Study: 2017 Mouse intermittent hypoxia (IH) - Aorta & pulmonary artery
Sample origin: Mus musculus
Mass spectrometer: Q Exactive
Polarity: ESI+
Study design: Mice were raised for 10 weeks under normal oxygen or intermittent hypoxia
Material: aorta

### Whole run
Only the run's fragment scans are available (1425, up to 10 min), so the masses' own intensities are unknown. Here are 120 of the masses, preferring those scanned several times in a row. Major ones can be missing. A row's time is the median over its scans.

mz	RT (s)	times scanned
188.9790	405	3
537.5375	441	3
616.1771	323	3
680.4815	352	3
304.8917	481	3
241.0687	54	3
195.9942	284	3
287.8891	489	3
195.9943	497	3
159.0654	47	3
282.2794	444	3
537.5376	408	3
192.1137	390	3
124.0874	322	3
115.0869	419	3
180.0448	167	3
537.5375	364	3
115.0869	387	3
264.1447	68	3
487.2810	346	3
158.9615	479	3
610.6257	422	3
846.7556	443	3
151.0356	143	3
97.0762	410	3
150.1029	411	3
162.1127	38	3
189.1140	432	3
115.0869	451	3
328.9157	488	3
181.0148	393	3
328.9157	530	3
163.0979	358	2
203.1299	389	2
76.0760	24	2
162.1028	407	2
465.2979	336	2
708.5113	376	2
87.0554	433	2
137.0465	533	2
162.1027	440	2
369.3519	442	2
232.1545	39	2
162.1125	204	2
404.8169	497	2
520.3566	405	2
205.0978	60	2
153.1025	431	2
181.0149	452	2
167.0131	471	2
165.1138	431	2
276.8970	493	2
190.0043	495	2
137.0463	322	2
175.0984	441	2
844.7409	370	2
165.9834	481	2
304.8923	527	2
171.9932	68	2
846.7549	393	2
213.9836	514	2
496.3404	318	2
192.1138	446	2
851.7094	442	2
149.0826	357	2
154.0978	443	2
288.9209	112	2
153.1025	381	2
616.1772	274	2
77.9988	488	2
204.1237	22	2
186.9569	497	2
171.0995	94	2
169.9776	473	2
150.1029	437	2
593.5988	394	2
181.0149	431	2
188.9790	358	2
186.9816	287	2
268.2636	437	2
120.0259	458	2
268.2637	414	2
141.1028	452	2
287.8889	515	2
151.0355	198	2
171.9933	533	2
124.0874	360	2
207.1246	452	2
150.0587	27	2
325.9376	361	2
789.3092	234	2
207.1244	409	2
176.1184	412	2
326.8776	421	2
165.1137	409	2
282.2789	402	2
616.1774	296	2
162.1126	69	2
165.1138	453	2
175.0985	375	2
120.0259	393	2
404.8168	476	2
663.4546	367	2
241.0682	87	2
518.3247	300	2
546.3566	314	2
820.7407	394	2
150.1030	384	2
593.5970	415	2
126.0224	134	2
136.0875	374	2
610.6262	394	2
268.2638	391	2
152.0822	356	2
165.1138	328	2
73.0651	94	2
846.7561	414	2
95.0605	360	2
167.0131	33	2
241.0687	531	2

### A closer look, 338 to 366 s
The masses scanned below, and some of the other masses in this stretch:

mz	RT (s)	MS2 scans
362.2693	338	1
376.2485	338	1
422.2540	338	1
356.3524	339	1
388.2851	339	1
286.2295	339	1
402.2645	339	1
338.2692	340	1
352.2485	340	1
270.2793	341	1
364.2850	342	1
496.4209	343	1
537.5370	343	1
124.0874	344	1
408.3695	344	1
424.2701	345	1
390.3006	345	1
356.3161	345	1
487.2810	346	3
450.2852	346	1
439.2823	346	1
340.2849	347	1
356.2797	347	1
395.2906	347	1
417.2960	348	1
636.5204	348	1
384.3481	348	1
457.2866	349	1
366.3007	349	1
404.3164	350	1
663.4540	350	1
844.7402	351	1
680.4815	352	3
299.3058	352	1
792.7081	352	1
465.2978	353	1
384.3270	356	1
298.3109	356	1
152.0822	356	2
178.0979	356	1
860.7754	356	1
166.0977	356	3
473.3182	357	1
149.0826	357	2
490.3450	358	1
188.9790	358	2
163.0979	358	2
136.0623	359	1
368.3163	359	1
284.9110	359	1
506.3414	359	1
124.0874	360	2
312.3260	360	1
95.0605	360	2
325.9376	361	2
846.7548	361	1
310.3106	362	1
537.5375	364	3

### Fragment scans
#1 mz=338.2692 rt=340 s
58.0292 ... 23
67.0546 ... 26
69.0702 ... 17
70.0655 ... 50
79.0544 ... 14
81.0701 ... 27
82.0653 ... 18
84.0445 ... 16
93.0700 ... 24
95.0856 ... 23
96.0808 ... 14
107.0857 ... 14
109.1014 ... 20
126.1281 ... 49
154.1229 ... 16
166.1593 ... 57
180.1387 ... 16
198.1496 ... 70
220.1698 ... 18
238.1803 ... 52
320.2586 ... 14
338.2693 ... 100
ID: The ion is C20H36NO3+.
Annotated peaks:
- 58.0292 = C2H4NO+
- 67.0546 = C5H7+
- 69.0702 = C5H9+
- 70.0655 = C4H8N+
- 79.0544 = C6H7+
- 81.0701 = C6H9+
- 82.0653 = C5H8N+
- 84.0445 = C4H6NO+
- 93.0700 = C7H9+
- 95.0856 = C7H11+
- 96.0808 = C6H10N+
- 107.0857 = C8H11+
- 109.1014 = C8H13+
- 126.1281 = C8H16N+
- 154.1229 = C9H16NO+ loss of C11H20O2
- 166.1593 = C11H20N+ loss of C9H16O3
- 180.1387 = C11H18NO+ loss of C9H18O2
- 198.1496 = C11H20NO2+ loss of C9H16O
- 220.1698 = C14H22NO+ loss of C6H14O2
- 238.1803 = C14H24NO2+ loss of C6H12O
- 320.2586 = C20H34NO2+ loss of H2O
- 338.2693 = C20H36NO3+ precursor

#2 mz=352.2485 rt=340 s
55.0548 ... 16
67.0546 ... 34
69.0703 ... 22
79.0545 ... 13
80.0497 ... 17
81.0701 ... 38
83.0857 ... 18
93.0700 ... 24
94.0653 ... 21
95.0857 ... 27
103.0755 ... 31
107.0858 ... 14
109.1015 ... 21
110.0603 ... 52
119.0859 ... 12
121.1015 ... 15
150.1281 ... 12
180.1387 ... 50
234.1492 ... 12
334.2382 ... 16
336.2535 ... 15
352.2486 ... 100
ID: The ion is C20H34NO4+.
Annotated peaks:
- 55.0548 = C4H7+
- 67.0546 = C5H7+
- 69.0703 = C5H9+
- 79.0545 = C6H7+
- 80.0497 = C5H6N+
- 81.0701 = C6H9+
- 83.0857 = C6H11+
- 93.0700 = C7H9+
- 94.0653 = C6H8N+
- 95.0857 = C7H11+
- 103.0755 = C5H11O2+
- 107.0858 = C8H11+
- 109.1015 = C8H13+
- 110.0603 = C6H8NO+
- 119.0859 = C9H11+
- 121.1015 = C9H13+
- 150.1281 = C10H16N+
- 180.1387 = C11H18NO+ loss of C9H16O3
- 234.1492 = C14H20NO2+ loss of C6H14O2
- 334.2382 = C20H32NO3+ loss of H2O
- 352.2486 = C20H34NO4+ precursor

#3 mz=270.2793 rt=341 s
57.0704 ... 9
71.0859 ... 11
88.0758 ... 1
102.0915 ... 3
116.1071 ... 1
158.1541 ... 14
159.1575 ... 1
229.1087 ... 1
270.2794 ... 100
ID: Likely formula C17H35NO ([M+H]+, ion C17H36NO+).
Structure candidates for C17H35NO [M+H]+, most likely first:
- N,N-bis(2-ethylhexyl)formamide, CCCCC(CC)CN(C=O)CC(CC)CCCC: 0.28
- N,N-dioctylformamide, CCCCCCCCN(C=O)CCCCCCCC: 0.06
- N-octylnonanamide, CCCCCCCCNC(=O)CCCCCCCC: 0.04
- other: 0.62
Annotated peaks:
- 57.0704 = C4H9+
- 71.0859 = C5H11+ loss of C12H25NO
- 88.0758 = C4H10NO+ loss of C13H26
- 102.0915 = C5H12NO+ loss of C12H24
- 158.1541 = C9H20NO+ loss of C8H16
- 270.2794 = C17H36NO+ precursor

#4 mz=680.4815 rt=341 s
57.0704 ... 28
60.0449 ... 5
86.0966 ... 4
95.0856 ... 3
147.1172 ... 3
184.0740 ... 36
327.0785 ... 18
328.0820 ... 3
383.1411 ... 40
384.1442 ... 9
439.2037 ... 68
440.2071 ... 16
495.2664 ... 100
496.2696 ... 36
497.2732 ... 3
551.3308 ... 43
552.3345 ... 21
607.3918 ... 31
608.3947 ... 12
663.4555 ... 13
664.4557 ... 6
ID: The ion is C42H67NO4P+.
Annotated peaks:
- 57.0704 = C4H9+
- 184.0740 = C5H15NO4P+
- 327.0785 = C18H16O4P+
- 383.1411 = C22H24O4P+
- 439.2037 = C26H32O4P+
- 495.2664 = C30H40O4P+ loss of C12H27N
- 551.3308 = C34H48O4P+ loss of C8H19N
- 607.3918 = C38H56O4P+ loss of C4H11N
- 663.4555 = C42H64O4P+ loss of NH3

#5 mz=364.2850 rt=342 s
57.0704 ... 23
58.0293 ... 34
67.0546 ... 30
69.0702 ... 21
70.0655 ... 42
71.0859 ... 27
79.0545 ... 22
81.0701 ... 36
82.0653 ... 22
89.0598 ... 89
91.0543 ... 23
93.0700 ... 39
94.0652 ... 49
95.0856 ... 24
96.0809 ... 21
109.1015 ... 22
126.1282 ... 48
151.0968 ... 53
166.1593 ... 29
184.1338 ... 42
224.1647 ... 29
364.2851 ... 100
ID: The ion is C22H38NO3+.
Annotated peaks:
- 57.0704 = C4H9+
- 58.0293 = C2H4NO+
- 67.0546 = C5H7+
- 69.0702 = C5H9+
- 70.0655 = C4H8N+
- 71.0859 = C5H11+
- 79.0545 = C6H7+
- 81.0701 = C6H9+
- 82.0653 = C5H8N+
- 91.0543 = C7H7+
- 93.0700 = C7H9+
- 94.0652 = C6H8N+
- 95.0856 = C7H11+
- 96.0809 = C6H10N+
- 109.1015 = C8H13+
- 126.1282 = C8H16N+
- 166.1593 = C11H20N+ loss of C11H18O3
- 184.1338 = C10H18NO2+ loss of C12H20O
- 224.1647 = C13H22NO2+ loss of C9H16O
- 364.2851 = C22H38NO3+ precursor

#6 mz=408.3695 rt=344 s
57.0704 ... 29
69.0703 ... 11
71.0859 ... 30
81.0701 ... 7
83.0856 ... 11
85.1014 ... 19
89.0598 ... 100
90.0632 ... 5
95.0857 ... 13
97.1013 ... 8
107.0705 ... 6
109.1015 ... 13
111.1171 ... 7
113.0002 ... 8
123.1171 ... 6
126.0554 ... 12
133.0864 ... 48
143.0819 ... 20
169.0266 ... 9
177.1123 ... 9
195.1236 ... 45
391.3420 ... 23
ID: [M+NH4]+ of C22H46O5; a weak lead is 2-[2-[2-(2-tetradecoxyethoxy)ethoxy]ethoxy]ethanol, CCCCCCCCCCCCCCOCCOCCOCCOCCO or something close to it. Likely class: Organooxygen compounds.
Annotated peaks:
- 57.0704 = C4H9+
- 69.0703 = C5H9+
- 71.0859 = C5H11+
- 81.0701 = C6H9+
- 83.0856 = C6H11+
- 85.1014 = C6H13+
- 95.0857 = C7H11+
- 97.1013 = C7H13+
- 107.0705 = C4H11O3+
- 109.1015 = C8H13+
- 111.1171 = C8H15+
- 123.1171 = C9H15+
- 195.1236 = C8H19O5+
- 391.3420 = C22H47O5+ loss of NH3

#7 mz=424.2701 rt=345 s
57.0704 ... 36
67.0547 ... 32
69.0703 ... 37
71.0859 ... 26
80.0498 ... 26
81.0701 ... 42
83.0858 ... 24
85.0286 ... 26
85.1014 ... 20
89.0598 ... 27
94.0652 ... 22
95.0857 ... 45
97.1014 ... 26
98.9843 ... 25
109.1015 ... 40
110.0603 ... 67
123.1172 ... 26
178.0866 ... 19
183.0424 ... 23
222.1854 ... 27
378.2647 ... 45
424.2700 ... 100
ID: Tentative composition C23H38NO6+.
Annotated peaks:
- 57.0704 = C4H9+
- 67.0547 = C5H7+
- 69.0703 = C5H9+
- 71.0859 = C5H11+
- 80.0498 = C5H6N+
- 81.0701 = C6H9+
- 83.0858 = C6H11+
- 85.0286 = C4H5O2+
- 85.1014 = C6H13+
- 94.0652 = C6H8N+
- 95.0857 = C7H11+
- 97.1014 = C7H13+
- 109.1015 = C8H13+
- 110.0603 = C6H8NO+
- 123.1172 = C9H15+
- 178.0866 = C10H12NO2+
- 222.1854 = C14H24NO+
- 378.2647 = C22H36NO4+ loss of CH2O2
- 424.2700 = C23H38NO6+ precursor

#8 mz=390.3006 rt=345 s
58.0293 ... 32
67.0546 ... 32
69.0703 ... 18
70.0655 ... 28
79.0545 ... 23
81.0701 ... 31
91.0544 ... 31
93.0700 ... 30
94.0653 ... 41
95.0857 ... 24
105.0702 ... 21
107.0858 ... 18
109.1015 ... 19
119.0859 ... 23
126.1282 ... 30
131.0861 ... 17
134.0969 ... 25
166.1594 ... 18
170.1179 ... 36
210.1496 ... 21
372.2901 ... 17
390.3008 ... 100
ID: The ion is C24H40NO3+.
Annotated peaks:
- 58.0293 = C2H4NO+
- 67.0546 = C5H7+
- 69.0703 = C5H9+
- 70.0655 = C4H8N+
- 79.0545 = C6H7+
- 81.0701 = C6H9+
- 91.0544 = C7H7+
- 93.0700 = C7H9+
- 94.0653 = C6H8N+
- 95.0857 = C7H11+
- 105.0702 = C8H9+
- 107.0858 = C8H11+
- 109.1015 = C8H13+
- 119.0859 = C9H11+
- 126.1282 = C8H16N+
- 131.0861 = C10H11+
- 134.0969 = C9H12N+
- 166.1594 = C11H20N+
- 170.1179 = C9H16NO2+
- 210.1496 = C12H20NO2+ loss of C12H20O
- 372.2901 = C24H38NO2+ loss of H2O
- 390.3008 = C24H40NO3+ precursor

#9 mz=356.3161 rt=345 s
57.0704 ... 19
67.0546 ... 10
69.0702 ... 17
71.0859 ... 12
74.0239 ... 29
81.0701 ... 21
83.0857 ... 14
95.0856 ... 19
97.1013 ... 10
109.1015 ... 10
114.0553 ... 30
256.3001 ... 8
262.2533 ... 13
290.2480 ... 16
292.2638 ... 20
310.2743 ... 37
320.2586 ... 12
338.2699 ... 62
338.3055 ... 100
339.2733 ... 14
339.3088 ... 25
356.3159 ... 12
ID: Likely formula C21H41NO3 ([M+H]+, ion C21H42NO3+).
Annotated peaks:
- 57.0704 = C4H9+
- 67.0546 = C5H7+
- 69.0702 = C5H9+
- 71.0859 = C5H11+
- 74.0239 = C2H4NO2+
- 81.0701 = C6H9+
- 83.0857 = C6H11+
- 95.0856 = C7H11+
- 97.1013 = C7H13+
- 109.1015 = C8H13+
- 114.0553 = C5H8NO2+
- 256.3001 = C17H38N+ loss of C4H4O3
- 262.2533 = C18H32N+
- 290.2480 = C19H32NO+
- 292.2638 = C19H34NO+
- 310.2743 = C19H36NO2+ loss of C2H6O
- 338.3055 = C21H40NO2+ loss of H2O
- 356.3159 = C21H42NO3+ precursor

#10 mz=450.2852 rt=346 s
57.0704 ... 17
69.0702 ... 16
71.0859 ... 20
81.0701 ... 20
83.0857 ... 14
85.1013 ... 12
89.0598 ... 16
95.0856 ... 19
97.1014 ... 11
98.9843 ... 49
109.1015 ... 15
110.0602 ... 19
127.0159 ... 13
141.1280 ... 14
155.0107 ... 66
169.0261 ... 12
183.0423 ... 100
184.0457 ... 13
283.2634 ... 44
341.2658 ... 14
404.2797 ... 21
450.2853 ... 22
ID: The ion is C25H40NO6+. A better scan would help confirm this.
Annotated peaks:
- 57.0704 = C4H9+
- 69.0702 = C5H9+
- 71.0859 = C5H11+
- 81.0701 = C6H9+
- 83.0857 = C6H11+
- 85.1013 = C6H13+
- 95.0856 = C7H11+
- 97.1014 = C7H13+
- 109.1015 = C8H13+
- 110.0602 = C6H8NO+
- 141.1280 = C9H17O+
- 283.2634 = C18H35O2+ loss of C7H5NO4
- 404.2797 = C24H38NO4+ loss of CH2O2
- 450.2853 = C25H40NO6+ precursor

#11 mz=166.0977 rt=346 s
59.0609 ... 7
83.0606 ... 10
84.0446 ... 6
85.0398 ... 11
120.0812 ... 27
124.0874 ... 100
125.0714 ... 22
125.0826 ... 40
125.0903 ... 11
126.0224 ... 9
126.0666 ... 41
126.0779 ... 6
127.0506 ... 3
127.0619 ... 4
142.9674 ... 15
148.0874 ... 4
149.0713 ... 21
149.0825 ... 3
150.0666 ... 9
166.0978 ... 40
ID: The ion is C8H12N3O+.
Annotated peaks:
- 59.0609 = C2H7N2+ loss of C6H5NO
- 83.0606 = C4H7N2+ loss of C4H5NO
- 84.0446 = C4H6NO+ loss of C4H6N2
- 85.0398 = C3H5N2O+ loss of C5H7N
- 124.0874 = C6H10N3+ loss of C2H2O
- 125.0714 = C6H9N2O+ loss of C2H3N
- 126.0666 = C5H8N3O+ loss of C3H4
- 148.0874 = C8H10N3+ loss of H2O
- 149.0713 = C8H9N2O+ loss of NH3
- 150.0666 = C7H8N3O+ loss of CH4
- 166.0978 = C8H12N3O+ precursor

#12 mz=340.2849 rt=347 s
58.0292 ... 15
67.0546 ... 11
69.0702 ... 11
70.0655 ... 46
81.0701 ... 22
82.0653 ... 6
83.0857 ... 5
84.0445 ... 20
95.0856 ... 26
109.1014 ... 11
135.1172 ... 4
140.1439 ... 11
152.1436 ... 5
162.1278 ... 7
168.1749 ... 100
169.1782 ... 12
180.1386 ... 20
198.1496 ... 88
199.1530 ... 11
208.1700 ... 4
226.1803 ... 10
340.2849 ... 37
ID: The ion is C20H38NO3+.
Annotated peaks:
- 58.0292 = C2H4NO+
- 67.0546 = C5H7+
- 69.0702 = C5H9+
- 70.0655 = C4H8N+
- 81.0701 = C6H9+
- 82.0653 = C5H8N+
- 83.0857 = C6H11+
- 84.0445 = C4H6NO+
- 95.0856 = C7H11+
- 109.1014 = C8H13+
- 135.1172 = C10H15+
- 140.1439 = C9H18N+
- 152.1436 = C10H18N+ loss of C10H20O3
- 162.1278 = C11H16N+
- 168.1749 = C11H22N+ loss of C9H16O3
- 180.1386 = C11H18NO+ loss of C9H20O2
- 198.1496 = C11H20NO2+ loss of C9H18O
- 208.1700 = C13H22NO+ loss of C7H16O2
- 226.1803 = C13H24NO2+ loss of C7H14O
- 340.2849 = C20H38NO3+ precursor

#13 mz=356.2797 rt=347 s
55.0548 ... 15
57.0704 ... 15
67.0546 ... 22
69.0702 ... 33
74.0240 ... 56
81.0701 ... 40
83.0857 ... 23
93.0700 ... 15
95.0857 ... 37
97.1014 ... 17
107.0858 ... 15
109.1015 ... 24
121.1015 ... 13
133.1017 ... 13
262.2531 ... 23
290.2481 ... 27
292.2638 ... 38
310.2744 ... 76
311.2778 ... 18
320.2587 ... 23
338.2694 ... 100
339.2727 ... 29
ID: Likely formula C20H37NO4 ([M+H]+, ion C20H38NO4+).
Annotated peaks:
- 55.0548 = C4H7+
- 57.0704 = C4H9+
- 67.0546 = C5H7+
- 69.0702 = C5H9+
- 74.0240 = C2H4NO2+
- 81.0701 = C6H9+
- 83.0857 = C6H11+
- 93.0700 = C7H9+
- 95.0857 = C7H11+
- 97.1014 = C7H13+
- 107.0858 = C8H11+
- 109.1015 = C8H13+
- 121.1015 = C9H13+
- 133.1017 = C10H13+
- 262.2531 = C18H32N+ loss of C2H6O4
- 290.2481 = C19H32NO+
- 292.2638 = C19H34NO+ loss of CH2O2 + H2O
- 310.2744 = C19H36NO2+ loss of CH2O2
- 320.2587 = C20H34NO2+ loss of 2 H2O
- 338.2694 = C20H36NO3+ loss of H2O

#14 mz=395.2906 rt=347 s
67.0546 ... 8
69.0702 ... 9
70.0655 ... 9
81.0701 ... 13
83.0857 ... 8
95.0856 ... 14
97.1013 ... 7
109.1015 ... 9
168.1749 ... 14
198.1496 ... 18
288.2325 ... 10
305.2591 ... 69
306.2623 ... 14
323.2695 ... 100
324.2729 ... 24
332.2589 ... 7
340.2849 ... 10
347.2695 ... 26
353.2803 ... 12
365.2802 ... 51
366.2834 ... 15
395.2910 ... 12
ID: C22H39N2O4+ fits the precursor's mass; [M+H]+ of C22H38N2O4. Structure not assigned.
Annotated peaks:
- 67.0546 = C5H7+
- 69.0702 = C5H9+
- 70.0655 = C4H8N+
- 81.0701 = C6H9+
- 83.0857 = C6H11+
- 95.0856 = C7H11+
- 97.1013 = C7H13+
- 109.1015 = C8H13+
- 168.1749 = C11H22N+
- 198.1496 = C11H20NO2+ loss of C11H19NO2
- 288.2325 = C19H30NO+ loss of C3H9NO3
- 305.2591 = C19H33N2O+ loss of C3H6O3
- 323.2695 = C19H35N2O2+ loss of C3H4O2
- 332.2589 = C21H34NO2+ loss of CH5NO2
- 340.2849 = C20H38NO3+ loss of C2HNO
- 347.2695 = C21H35N2O2+ loss of CH4O2
- 353.2803 = C20H37N2O3+ loss of C2H2O
- 365.2802 = C21H37N2O3+ loss of CH2O
- 395.2910 = C22H39N2O4+ precursor

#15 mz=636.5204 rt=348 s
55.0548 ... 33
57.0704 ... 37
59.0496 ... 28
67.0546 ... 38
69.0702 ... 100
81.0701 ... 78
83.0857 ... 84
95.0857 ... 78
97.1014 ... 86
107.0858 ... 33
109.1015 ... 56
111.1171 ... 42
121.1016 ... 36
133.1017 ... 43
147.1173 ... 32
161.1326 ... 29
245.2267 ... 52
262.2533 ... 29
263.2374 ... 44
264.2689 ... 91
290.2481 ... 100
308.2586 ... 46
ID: Precursor ion composition C38H70NO6+; no structure assigned.
Annotated peaks:
- 55.0548 = C4H7+
- 57.0704 = C4H9+
- 59.0496 = C3H7O+
- 67.0546 = C5H7+
- 69.0702 = C5H9+
- 81.0701 = C6H9+
- 83.0857 = C6H11+
- 95.0857 = C7H11+
- 97.1014 = C7H13+
- 107.0858 = C8H11+
- 109.1015 = C8H13+
- 111.1171 = C8H15+
- 121.1016 = C9H13+
- 133.1017 = C10H13+
- 147.1173 = C11H15+
- 161.1326 = C12H17+
- 245.2267 = C18H29+
- 262.2533 = C18H32N+
- 263.2374 = C18H31O+
- 264.2689 = C18H34N+
- 290.2481 = C19H32NO+
- 308.2586 = C19H34NO2+

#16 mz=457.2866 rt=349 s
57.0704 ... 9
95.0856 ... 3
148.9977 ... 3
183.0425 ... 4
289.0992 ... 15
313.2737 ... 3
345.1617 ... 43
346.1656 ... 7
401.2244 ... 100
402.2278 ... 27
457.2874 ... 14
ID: Tentative composition C28H42O3P+.
Structure candidates for C28H41O3P [M+H]+, most likely first:
- CC(C)(C)c1cc(C(C)(C)C)c2op(O)oc3c(C(C)(C)C)cc(C(C)(C)C)cc3c2c1: 0.27
- other: 0.73
Annotated peaks:
- 57.0704 = C4H9+
- 289.0992 = C16H18O3P+ loss of C12H24
- 345.1617 = C20H26O3P+ loss of C8H16
- 401.2244 = C24H34O3P+ loss of C4H8
- 457.2874 = C28H42O3P+ precursor

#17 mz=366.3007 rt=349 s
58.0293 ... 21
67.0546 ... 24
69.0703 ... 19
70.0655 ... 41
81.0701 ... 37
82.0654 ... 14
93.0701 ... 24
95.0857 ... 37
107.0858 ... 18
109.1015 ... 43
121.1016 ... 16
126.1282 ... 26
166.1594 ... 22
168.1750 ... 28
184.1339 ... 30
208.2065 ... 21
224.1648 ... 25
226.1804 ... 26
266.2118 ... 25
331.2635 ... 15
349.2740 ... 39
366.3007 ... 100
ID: The ion is C22H40NO3+.
Annotated peaks:
- 58.0293 = C2H4NO+
- 67.0546 = C5H7+
- 69.0703 = C5H9+
- 70.0655 = C4H8N+
- 81.0701 = C6H9+
- 82.0654 = C5H8N+
- 93.0701 = C7H9+
- 95.0857 = C7H11+
- 107.0858 = C8H11+
- 109.1015 = C8H13+
- 121.1016 = C9H13+
- 126.1282 = C8H16N+
- 166.1594 = C11H20N+
- 168.1750 = C11H22N+ loss of C11H18O3
- 184.1339 = C10H18NO2+ loss of C12H22O
- 208.2065 = C14H26N+ loss of C8H14O3
- 224.1648 = C13H22NO2+ loss of C9H18O
- 226.1804 = C13H24NO2+ loss of C9H16O
- 266.2118 = C16H28NO2+ loss of C6H12O
- 331.2635 = C22H35O2+ loss of H2O + NH3
- 349.2740 = C22H37O3+ loss of NH3
- 366.3007 = C22H40NO3+ precursor

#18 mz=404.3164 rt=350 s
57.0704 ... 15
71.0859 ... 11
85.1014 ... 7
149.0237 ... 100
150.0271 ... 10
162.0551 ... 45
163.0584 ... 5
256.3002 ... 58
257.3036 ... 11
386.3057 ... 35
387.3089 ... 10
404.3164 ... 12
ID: The ion is C25H42NO3+. Likely class: Benzene and substituted derivatives.
Annotated peaks:
- 57.0704 = C4H9+
- 71.0859 = C5H11+
- 85.1014 = C6H13+
- 149.0237 = C8H5O3+
- 162.0551 = C9H8NO2+
- 256.3002 = C17H38N+ loss of C8H4O3
- 386.3057 = C25H40NO2+ loss of H2O
- 404.3164 = C25H42NO3+ precursor

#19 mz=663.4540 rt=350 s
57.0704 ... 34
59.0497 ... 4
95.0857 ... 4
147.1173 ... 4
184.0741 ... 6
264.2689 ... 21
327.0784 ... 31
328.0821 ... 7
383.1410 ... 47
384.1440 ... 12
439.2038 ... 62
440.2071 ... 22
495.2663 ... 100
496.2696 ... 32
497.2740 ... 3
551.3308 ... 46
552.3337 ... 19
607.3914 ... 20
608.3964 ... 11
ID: Level 3: C42H63O4P | [M+H]+ | Tris(2,4-di-tert-butylphenyl)phosphate or isomer | CC(C)(C)c1ccc(OP(=O)(Oc2ccc(C(C)(C)C)cc2C(C)(C)C)Oc2ccc(C(C)(C)C)cc2C(C)(C)C)c(C(C)(C)C)c1. Class: Organic acids and derivatives > Organic phosphoric acids and derivatives.
Annotated peaks:
- 327.0784 = C18H16O4P+
- 383.1410 = C22H24O4P+
- 439.2038 = C26H32O4P+
- 495.2663 = C30H40O4P+ loss of C12H24
- 551.3308 = C34H48O4P+ loss of C8H16
- 607.3914 = C38H56O4P+ loss of C4H8

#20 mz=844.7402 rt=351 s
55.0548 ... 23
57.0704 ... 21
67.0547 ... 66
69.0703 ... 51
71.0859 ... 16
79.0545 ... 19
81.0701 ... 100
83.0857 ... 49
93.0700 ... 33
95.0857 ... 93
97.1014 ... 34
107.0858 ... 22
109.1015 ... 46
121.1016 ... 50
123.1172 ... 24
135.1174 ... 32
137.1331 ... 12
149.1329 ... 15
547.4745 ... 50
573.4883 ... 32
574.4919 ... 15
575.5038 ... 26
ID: [M+NH4]+ of TG 50:4, C53H94O6 (rule-based lipid annotation). Only the total of carbons and double bonds is known.
Annotated peaks:
- 55.0548 = C4H7+
- 57.0704 = C4H9+
- 67.0547 = C5H7+
- 69.0703 = C5H9+
- 71.0859 = C5H11+
- 79.0545 = C6H7+
- 81.0701 = C6H9+
- 83.0857 = C6H11+
- 93.0700 = C7H9+
- 95.0857 = C7H11+
- 97.1014 = C7H13+
- 107.0858 = C8H11+
- 109.1015 = C8H13+
- 121.1016 = C9H13+
- 123.1172 = C9H15+
- 135.1174 = C10H15+
- 137.1331 = C10H17+
- 149.1329 = C11H17+
- 547.4745 = C35H63O4+
- 573.4883 = C37H65O4+
- 575.5038 = C37H67O4+

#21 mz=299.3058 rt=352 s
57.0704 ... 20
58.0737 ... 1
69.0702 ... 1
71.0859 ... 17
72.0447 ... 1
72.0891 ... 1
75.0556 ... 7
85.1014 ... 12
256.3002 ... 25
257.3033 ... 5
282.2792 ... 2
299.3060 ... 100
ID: The ion is C18H39N2O+.
Annotated peaks:
- 57.0704 = C4H9+
- 71.0859 = C5H11+
- 75.0556 = C2H7N2O+
- 85.1014 = C6H13+
- 256.3002 = C17H38N+ loss of HNCO
- 282.2792 = C18H36NO+ loss of NH3
- 299.3060 = C18H39N2O+ precursor

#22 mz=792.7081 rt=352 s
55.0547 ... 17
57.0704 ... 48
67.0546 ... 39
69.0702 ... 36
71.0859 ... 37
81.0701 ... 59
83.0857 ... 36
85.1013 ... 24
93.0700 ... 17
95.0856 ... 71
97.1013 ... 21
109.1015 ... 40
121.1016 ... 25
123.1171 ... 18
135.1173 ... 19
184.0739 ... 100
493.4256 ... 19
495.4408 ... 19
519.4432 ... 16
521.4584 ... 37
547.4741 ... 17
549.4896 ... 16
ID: Formula only (level 4): ion C49H94NO6+; adduct uncertain.
Annotated peaks:
- 55.0547 = C4H7+
- 57.0704 = C4H9+
- 67.0546 = C5H7+
- 69.0702 = C5H9+
- 71.0859 = C5H11+
- 81.0701 = C6H9+
- 83.0857 = C6H11+
- 85.1013 = C6H13+
- 93.0700 = C7H9+
- 95.0856 = C7H11+
- 97.1013 = C7H13+
- 109.1015 = C8H13+
- 121.1016 = C9H13+
- 123.1171 = C9H15+
- 135.1173 = C10H15+
- 493.4256 = C31H57O4+
- 495.4408 = C31H59O4+
- 519.4432 = C33H59O4+
- 521.4584 = C33H61O4+
- 547.4741 = C35H63O4+
- 549.4896 = C35H65O4+

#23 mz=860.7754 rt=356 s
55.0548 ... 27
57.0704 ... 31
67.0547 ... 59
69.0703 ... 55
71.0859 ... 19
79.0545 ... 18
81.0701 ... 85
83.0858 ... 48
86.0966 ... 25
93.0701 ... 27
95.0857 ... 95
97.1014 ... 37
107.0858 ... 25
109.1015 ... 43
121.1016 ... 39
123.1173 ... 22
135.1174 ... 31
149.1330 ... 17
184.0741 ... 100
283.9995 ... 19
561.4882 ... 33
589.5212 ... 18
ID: Fragments with one fitting formula: 149.1330 C11H17+, 135.1174 C10H15+, 123.1173 C9H15+, 121.1016 C9H13+, 109.1015 C8H13+, 107.0858 C8H11+, 97.1014 C7H13+, 95.0857 C7H11+, 93.0701 C7H9+, 86.0966 C5H12N+, 83.0858 C6H11+, 81.0701 C6H9+, 79.0545 C6H7+, 71.0859 C5H11+, 69.0703 C5H9+, 67.0547 C5H7+, 57.0704 C4H9+, 55.0548 C4H7+. No formula scored well. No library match.

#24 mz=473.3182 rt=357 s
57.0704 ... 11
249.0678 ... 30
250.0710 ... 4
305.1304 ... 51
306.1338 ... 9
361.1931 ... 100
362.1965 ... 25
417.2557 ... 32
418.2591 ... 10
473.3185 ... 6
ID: Likely formula C29H45O3P ([M+H]+, ion C29H46O3P+). Likely class: Benzene and substituted derivatives.
Structure candidates for C29H45O3P [M+H]+, most likely first:
- CC(C)(C)c1ccc(OP(C)(=O)Oc2ccc(C(C)(C)C)cc2C(C)(C)C)c(C(C)(C)C)c1: 0.25
- bis(2,4-ditert-butylphenyl) methyl phosphite, COP(Oc1ccc(C(C)(C)C)cc1C(C)(C)C)Oc1ccc(C(C)(C)C)cc1C(C)(C)C: 0.14
- Cc1cc(C(C)(C)C)c(OP(O)Oc2ccc(C(C)(C)C)cc2C(C)(C)C)c(C(C)(C)C)c1: 0.11
- other: 0.50
Annotated peaks:
- 57.0704 = C4H9+
- 249.0678 = C13H14O3P+
- 305.1304 = C17H22O3P+ loss of C12H24
- 361.1931 = C21H30O3P+ loss of C8H16
- 417.2557 = C25H38O3P+ loss of C4H8
- 473.3185 = C29H46O3P+ precursor

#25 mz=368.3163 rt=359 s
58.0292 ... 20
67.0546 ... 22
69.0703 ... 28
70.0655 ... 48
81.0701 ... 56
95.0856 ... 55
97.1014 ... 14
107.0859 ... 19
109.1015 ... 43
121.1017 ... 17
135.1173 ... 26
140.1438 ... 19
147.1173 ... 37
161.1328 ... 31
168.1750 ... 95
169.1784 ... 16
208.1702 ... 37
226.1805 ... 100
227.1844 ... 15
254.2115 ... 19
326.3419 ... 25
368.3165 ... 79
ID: Tentative composition C22H42NO3+.
Annotated peaks:
- 58.0292 = C2H4NO+
- 67.0546 = C5H7+
- 69.0703 = C5H9+
- 70.0655 = C4H8N+
- 81.0701 = C6H9+
- 95.0856 = C7H11+
- 97.1014 = C7H13+
- 107.0859 = C8H11+
- 109.1015 = C8H13+
- 121.1017 = C9H13+
- 135.1173 = C10H15+
- 140.1438 = C9H18N+
- 147.1173 = C11H15+
- 161.1328 = C12H17+
- 168.1750 = C11H22N+
- 208.1702 = C13H22NO+ loss of C9H20O2
- 226.1805 = C13H24NO2+ loss of C9H18O
- 254.2115 = C15H28NO2+ loss of C7H14O
- 368.3165 = C22H42NO3+ precursor

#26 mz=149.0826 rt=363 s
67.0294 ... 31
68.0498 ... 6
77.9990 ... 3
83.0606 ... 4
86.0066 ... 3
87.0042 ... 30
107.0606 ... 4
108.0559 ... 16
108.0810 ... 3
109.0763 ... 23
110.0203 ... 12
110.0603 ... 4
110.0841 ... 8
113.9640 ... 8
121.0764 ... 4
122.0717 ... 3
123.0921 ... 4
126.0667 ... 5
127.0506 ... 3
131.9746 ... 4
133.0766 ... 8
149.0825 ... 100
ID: The ion is C7H9N4+.

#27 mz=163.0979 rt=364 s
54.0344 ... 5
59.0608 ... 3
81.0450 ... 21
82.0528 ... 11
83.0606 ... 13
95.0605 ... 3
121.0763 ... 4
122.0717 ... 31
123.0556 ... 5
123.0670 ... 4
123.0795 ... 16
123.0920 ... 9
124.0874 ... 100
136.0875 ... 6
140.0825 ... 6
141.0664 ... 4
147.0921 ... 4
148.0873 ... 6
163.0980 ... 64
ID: The ion is C8H11N4+.
Annotated peaks:
- 54.0344 = C3H4N+ loss of C5H7N3
- 81.0450 = C4H5N2+ loss of C4H6N2
- 83.0606 = C4H7N2+ loss of C4H4N2
- 122.0717 = C6H8N3+ loss of C2H3N
- 123.0795 = C6H9N3+•
- 123.0920 = C7H11N2+ loss of CN2
- 124.0874 = C6H10N3+ loss of C2HN
- 136.0875 = C7H10N3+ loss of HCN
- 163.0980 = C8H11N4+ precursor

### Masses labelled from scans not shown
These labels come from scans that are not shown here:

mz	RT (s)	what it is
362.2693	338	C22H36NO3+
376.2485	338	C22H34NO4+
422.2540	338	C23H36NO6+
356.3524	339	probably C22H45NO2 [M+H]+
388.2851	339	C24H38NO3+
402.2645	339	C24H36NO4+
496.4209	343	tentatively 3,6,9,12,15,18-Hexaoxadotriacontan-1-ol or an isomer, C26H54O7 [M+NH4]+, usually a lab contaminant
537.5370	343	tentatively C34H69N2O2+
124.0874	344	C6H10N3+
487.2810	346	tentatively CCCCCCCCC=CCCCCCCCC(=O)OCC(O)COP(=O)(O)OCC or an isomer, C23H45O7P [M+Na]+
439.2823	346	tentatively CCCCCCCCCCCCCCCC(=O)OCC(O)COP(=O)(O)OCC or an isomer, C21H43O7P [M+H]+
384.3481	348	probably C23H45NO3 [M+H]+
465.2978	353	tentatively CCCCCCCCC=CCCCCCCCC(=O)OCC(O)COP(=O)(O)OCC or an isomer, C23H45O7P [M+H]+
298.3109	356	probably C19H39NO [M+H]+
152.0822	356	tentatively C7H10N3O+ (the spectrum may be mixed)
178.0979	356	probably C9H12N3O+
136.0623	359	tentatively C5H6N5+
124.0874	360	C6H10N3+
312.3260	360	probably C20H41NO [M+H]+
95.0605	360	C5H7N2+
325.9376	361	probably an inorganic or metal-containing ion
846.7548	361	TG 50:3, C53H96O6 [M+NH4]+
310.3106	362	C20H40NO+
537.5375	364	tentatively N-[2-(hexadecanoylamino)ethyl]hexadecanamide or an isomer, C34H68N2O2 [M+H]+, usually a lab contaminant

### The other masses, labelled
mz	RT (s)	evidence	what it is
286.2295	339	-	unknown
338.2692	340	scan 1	C20H36NO3+
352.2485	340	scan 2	C20H34NO4+
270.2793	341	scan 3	probably C17H35NO [M+H]+
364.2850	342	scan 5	C22H38NO3+
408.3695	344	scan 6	tentatively 2-[2-[2-(2-tetradecoxyethoxy)ethoxy]ethoxy]ethanol or an isomer, C22H46O5 [M+NH4]+, usually a lab contaminant
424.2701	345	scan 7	tentatively C23H38NO6+
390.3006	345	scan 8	C24H40NO3+
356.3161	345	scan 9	probably C21H41NO3 [M+H]+
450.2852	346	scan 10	probably C25H40NO6+
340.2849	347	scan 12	C20H38NO3+
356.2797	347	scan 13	probably C20H37NO4 [M+H]+
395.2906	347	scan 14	probably C22H38N2O4 [M+H]+
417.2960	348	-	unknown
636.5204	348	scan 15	C38H70NO6+
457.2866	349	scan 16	tentatively C28H42O3P+
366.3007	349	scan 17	C22H40NO3+
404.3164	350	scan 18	C25H42NO3+
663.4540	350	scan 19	tentatively Tris(2,4-di-tert-butylphenyl)phosphate or an isomer, C42H63O4P [M+H]+, usually a lab contaminant
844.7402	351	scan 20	TG 50:4, C53H94O6 [M+NH4]+
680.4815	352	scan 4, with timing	probably [M+NH4]+ of the molecule that gives 663.4540 (tentatively Tris(2,4-di-tert-butylphenyl)phosphate or an isomer), usually a lab contaminant
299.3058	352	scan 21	C18H39N2O+
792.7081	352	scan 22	C49H94NO6+
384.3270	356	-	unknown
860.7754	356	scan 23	unknown
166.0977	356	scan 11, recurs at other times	C8H12N3O+ (perhaps background, or a peak's tail)
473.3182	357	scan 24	probably C29H45O3P [M+H]+
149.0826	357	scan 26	probably C7H9N4+
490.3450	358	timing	probably [M+NH4]+ of the molecule that gives 473.3182 (C29H45O3P)
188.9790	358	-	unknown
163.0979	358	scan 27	C8H11N4+
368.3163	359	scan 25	tentatively C22H42NO3+
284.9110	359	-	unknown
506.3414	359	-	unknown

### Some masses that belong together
- At 350 s, 2 masses probably come from one molecule, tentatively Tris(2,4-di-tert-butylphenyl)phosphate or an isomer (C42H63O4P), usually a lab contaminant: 663.4540 [M+H]+ and 680.4815 [M+NH4]+.
- At 357 s, 2 masses probably come from one molecule, C29H45O3P: 473.3182 [M+H]+ and 490.3450 [M+NH4]+.